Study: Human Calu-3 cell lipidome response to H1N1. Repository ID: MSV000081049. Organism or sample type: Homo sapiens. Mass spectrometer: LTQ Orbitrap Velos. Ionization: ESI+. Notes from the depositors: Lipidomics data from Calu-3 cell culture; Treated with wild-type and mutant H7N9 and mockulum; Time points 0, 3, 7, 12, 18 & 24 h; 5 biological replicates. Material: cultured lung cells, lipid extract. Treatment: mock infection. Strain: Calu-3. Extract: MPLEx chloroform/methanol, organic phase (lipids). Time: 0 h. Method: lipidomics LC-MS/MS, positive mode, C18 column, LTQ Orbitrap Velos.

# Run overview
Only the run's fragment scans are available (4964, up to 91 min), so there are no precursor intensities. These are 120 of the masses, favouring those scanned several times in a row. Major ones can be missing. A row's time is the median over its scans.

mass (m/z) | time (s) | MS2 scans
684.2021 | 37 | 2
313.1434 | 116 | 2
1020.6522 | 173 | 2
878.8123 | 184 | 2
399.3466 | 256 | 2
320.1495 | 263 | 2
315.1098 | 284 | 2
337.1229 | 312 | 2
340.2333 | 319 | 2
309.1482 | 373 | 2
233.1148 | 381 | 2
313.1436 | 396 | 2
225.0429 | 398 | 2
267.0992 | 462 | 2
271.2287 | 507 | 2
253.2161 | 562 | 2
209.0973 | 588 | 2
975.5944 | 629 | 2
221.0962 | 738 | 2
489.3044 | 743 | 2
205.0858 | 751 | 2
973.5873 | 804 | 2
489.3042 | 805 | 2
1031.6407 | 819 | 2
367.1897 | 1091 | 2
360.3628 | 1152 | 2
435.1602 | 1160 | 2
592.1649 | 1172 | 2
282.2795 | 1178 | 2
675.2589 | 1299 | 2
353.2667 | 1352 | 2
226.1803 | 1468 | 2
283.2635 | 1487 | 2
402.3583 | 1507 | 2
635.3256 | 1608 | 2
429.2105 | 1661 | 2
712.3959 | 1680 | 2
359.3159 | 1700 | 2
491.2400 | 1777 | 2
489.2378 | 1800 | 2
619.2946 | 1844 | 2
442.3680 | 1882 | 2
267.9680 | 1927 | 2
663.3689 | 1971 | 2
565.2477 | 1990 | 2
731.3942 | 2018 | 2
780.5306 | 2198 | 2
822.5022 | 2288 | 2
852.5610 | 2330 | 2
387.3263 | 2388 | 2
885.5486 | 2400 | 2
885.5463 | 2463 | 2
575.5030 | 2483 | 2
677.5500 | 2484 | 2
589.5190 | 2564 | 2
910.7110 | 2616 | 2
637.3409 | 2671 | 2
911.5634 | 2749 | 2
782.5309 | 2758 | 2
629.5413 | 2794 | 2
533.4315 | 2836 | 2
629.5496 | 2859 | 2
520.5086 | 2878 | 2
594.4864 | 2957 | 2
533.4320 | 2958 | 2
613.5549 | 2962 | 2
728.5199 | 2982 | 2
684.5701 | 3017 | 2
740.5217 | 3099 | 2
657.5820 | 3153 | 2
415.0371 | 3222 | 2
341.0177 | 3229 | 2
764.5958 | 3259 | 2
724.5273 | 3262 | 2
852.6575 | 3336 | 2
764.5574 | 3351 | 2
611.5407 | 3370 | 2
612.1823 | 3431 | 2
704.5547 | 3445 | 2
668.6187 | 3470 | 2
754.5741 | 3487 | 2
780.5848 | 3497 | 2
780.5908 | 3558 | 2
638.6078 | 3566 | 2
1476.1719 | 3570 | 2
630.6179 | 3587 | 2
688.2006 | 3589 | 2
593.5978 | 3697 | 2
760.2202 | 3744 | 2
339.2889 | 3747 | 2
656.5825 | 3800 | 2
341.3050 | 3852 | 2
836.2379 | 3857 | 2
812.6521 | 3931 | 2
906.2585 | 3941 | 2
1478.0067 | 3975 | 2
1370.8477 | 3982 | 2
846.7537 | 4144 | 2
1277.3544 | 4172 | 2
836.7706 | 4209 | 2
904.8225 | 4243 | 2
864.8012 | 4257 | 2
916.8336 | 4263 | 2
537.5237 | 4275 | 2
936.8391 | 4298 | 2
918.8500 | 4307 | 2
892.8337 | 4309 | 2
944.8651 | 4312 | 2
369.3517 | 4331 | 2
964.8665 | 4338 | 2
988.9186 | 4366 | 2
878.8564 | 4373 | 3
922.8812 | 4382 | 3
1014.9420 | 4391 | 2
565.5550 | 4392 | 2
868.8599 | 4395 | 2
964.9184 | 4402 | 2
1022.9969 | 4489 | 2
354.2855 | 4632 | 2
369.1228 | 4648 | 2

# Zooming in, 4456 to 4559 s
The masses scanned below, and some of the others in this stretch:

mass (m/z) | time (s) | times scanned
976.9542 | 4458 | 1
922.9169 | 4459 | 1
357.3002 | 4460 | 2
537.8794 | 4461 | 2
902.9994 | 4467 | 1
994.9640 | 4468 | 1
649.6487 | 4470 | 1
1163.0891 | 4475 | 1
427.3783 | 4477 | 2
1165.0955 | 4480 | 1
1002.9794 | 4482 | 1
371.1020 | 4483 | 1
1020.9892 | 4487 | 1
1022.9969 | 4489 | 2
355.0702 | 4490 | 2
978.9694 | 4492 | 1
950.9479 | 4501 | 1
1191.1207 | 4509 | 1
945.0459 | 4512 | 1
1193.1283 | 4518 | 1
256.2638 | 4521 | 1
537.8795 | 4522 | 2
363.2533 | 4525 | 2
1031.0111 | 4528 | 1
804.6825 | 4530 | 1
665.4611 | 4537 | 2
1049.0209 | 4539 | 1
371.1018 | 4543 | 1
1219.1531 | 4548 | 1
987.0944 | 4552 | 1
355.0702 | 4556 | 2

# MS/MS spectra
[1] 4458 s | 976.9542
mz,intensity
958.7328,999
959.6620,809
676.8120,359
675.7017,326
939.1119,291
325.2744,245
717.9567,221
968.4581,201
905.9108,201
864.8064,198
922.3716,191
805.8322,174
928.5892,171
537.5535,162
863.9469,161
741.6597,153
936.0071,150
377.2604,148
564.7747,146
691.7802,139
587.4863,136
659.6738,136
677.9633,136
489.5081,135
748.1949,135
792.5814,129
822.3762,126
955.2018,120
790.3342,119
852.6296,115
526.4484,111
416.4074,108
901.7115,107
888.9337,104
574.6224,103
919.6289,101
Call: Best ion formula, uncertain: C63H124NO5+. What was isolated is the M+2 isotope of that ion.

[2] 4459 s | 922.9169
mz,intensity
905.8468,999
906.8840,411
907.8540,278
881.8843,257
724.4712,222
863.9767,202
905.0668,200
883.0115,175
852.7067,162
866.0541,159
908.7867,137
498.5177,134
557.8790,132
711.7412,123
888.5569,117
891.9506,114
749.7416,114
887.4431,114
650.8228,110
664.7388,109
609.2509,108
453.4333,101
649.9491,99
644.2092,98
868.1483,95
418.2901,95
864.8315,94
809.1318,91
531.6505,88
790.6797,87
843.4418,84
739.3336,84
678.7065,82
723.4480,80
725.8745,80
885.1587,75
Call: Best ion formula, uncertain: C59H120NO5+.

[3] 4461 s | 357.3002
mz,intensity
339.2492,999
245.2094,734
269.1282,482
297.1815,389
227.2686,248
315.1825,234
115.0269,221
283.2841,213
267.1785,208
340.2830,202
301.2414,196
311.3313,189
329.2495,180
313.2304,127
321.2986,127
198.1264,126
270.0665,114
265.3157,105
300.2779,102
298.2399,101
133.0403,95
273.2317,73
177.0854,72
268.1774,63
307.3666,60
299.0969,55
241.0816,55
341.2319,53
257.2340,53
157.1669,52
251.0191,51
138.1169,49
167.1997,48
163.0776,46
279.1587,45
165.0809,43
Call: Best ion formula, uncertain: C21H41O4+. This scan alone may not settle the call. Some main peaks are unassigned, so the spectrum may be mixed.

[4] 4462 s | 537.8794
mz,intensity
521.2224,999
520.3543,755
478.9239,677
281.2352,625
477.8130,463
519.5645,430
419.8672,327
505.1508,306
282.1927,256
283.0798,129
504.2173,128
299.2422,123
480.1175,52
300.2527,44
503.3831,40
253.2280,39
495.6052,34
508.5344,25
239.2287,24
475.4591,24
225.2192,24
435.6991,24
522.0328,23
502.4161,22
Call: Reads as inorganic or metal-containing ion. This scan alone may not settle the call. (p = 0.78)

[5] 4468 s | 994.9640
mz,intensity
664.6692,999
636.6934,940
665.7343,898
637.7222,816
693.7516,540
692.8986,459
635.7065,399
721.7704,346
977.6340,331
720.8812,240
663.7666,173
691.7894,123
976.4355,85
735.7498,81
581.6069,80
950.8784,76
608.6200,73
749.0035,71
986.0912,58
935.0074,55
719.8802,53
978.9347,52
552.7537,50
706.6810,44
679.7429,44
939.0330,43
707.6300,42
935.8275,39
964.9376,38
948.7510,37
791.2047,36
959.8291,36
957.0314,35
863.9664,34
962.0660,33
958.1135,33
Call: Best ion formula, uncertain: C63H126NO6+. What was isolated is the M+2 isotope of that ion.

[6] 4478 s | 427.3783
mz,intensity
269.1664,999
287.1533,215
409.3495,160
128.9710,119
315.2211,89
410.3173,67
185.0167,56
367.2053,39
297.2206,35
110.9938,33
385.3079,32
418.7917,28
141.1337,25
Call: Composition C26H51O4+; not identified further. This scan alone may not settle the call. Some main peaks are unassigned, so the spectrum may be mixed.

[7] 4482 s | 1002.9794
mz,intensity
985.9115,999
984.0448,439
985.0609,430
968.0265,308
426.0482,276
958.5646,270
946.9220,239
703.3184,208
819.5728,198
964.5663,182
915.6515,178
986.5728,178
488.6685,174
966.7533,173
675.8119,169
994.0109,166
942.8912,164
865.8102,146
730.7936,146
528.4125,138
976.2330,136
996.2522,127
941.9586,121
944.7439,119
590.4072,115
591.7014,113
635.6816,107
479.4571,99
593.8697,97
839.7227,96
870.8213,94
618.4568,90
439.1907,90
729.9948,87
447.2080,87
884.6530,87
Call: Best ion formula, uncertain: C65H128NO5+. Another ion of the same compound would help confirm this.

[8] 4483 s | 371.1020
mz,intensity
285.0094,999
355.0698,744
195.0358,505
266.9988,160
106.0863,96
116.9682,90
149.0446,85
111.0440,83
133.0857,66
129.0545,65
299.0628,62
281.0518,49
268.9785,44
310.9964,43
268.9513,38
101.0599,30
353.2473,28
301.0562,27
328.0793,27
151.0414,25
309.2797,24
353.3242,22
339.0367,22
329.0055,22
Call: Reads as siloxane background ion. (p = 0.95)

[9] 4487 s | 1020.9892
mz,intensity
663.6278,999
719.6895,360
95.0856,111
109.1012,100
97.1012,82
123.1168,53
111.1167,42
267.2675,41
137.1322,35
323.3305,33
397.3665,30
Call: [M+NH4]+ of TG 62:0, C65H126O6 (rule-based lipid annotation).
Peaks: m/z 719.6895 C47H91O4+; m/z 663.6278 C43H83O4+; m/z 267.2675 C18H35O+; m/z 123.1168 C9H15+; m/z 111.1167 C8H15+; m/z 109.1012 C8H13+; m/z 97.1012 C7H13+; m/z 95.0856 C7H11+

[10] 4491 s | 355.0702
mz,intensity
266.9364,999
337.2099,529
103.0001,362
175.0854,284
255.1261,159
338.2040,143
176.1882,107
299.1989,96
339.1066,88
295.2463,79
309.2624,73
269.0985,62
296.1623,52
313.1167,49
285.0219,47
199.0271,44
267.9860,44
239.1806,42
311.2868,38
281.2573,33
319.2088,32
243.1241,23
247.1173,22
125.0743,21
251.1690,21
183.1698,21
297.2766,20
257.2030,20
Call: Reads as siloxane background ion. This scan alone may not settle the call. (p = 0.93)

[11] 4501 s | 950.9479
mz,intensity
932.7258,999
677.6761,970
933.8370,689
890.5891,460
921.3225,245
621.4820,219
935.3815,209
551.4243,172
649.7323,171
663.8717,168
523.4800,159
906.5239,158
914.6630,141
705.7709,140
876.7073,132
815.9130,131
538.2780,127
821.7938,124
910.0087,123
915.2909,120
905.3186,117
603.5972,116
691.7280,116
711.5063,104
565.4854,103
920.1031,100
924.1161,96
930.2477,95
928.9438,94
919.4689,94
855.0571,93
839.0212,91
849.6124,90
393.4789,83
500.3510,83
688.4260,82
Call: Best ion formula, uncertain: C61H124NO5+.

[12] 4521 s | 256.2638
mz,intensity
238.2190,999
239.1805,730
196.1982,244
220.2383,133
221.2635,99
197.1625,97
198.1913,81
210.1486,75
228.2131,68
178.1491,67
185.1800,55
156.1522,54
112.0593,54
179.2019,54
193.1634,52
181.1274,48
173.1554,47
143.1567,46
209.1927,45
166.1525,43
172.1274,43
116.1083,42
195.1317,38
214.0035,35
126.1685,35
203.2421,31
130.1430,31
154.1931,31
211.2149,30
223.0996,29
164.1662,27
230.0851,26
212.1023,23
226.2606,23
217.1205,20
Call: Best ion formula, uncertain: C16H34NO+. Some main peaks are unassigned, so the spectrum may be mixed.

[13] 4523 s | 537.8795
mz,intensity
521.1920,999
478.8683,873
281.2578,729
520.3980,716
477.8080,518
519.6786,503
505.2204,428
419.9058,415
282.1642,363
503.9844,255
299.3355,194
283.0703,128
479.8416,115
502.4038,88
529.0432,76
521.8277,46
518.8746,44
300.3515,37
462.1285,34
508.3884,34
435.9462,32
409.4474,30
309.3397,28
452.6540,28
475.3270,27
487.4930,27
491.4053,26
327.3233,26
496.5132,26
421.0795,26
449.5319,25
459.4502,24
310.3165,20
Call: Reads as inorganic or metal-containing ion. This scan alone may not settle the call. (p = 0.78)

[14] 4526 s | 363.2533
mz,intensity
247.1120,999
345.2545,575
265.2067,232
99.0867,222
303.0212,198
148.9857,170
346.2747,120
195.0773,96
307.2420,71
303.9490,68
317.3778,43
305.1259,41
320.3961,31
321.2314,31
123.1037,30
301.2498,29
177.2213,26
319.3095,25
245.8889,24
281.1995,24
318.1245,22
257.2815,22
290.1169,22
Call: Best ion formula, uncertain: C22H35O4+. This scan alone may not settle the call. Some main peaks are unassigned, so the spectrum may be mixed.

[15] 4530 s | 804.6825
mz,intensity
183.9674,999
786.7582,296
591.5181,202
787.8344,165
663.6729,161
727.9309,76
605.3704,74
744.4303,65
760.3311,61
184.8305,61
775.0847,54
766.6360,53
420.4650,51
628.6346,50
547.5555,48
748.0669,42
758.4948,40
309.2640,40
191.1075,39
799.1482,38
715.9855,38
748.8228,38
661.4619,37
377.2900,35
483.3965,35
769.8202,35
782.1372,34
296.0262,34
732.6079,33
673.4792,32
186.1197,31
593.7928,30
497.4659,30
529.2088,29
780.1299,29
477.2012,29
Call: Best ion formula, uncertain: C46H95NO7P+. This scan alone may not settle the call.

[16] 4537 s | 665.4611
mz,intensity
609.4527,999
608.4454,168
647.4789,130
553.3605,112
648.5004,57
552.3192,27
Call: Best ion formula, uncertain: C42H64O4P+. What was isolated is the M+2 isotope of that ion.

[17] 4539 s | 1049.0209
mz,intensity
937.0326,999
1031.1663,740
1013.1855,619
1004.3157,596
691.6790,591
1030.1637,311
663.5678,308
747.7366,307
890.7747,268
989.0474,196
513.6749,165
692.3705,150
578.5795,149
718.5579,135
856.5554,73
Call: Best ion formula, uncertain: C67H134NO6+.

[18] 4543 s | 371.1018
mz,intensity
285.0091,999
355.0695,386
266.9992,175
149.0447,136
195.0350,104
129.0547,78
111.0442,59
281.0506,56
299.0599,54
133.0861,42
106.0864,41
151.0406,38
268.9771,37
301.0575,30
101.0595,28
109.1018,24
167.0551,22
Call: Small ions: 129.0547 C6H9O3+, 111.0442 C6H7O2+.

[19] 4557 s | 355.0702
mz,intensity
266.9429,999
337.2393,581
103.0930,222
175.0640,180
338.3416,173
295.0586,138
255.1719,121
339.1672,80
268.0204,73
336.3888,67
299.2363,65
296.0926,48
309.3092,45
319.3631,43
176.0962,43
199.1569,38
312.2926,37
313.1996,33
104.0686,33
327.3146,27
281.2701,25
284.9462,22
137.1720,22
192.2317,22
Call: Reads as siloxane background ion. This scan alone may not settle the call. (p = 0.93)

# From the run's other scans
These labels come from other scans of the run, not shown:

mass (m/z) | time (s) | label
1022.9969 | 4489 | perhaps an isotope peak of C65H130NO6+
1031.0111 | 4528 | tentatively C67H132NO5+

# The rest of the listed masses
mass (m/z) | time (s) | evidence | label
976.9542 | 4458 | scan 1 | perhaps an isotope peak of C63H124NO5+
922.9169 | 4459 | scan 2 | tentatively C59H120NO5+
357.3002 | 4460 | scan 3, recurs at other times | tentatively C21H41O4+ (the spectrum may be mixed) (perhaps background, or a peak's tail)
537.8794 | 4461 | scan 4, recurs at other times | probably an inorganic or metal-containing ion (perhaps background, or a peak's tail)
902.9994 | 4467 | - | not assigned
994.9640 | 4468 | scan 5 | perhaps an isotope peak of C63H126NO6+
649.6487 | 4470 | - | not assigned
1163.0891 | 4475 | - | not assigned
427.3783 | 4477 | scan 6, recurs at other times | probably C26H51O4+ (the spectrum may be mixed) (perhaps background, or a peak's tail)
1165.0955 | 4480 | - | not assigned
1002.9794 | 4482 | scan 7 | tentatively C65H128NO5+
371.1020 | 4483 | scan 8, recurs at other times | probably a siloxane background ion (perhaps background, or a peak's tail)
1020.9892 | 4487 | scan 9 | TG 62:0, C65H126O6 [M+NH4]+
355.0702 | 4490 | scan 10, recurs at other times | probably a siloxane background ion (perhaps background, or a peak's tail)
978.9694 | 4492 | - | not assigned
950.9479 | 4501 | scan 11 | tentatively C61H124NO5+
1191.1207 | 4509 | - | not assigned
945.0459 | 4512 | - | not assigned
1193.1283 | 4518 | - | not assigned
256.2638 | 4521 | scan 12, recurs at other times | tentatively C16H34NO+ (the spectrum may be mixed) (perhaps background, or a peak's tail)
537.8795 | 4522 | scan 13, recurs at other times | probably an inorganic or metal-containing ion (perhaps background, or a peak's tail)
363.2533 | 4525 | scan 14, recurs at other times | tentatively C22H35O4+ (the spectrum may be mixed) (perhaps background, or a peak's tail)
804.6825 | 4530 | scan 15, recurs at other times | tentatively C46H95NO7P+ (perhaps background, or a peak's tail)
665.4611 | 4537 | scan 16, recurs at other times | perhaps an isotope peak of C42H64O4P+ (perhaps background, or a peak's tail)
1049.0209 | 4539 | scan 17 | tentatively C67H134NO6+
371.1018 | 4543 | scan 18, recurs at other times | not assigned (perhaps background, or a peak's tail)
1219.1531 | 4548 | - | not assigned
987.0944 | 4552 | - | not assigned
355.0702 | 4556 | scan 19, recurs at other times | probably a siloxane background ion (perhaps background, or a peak's tail)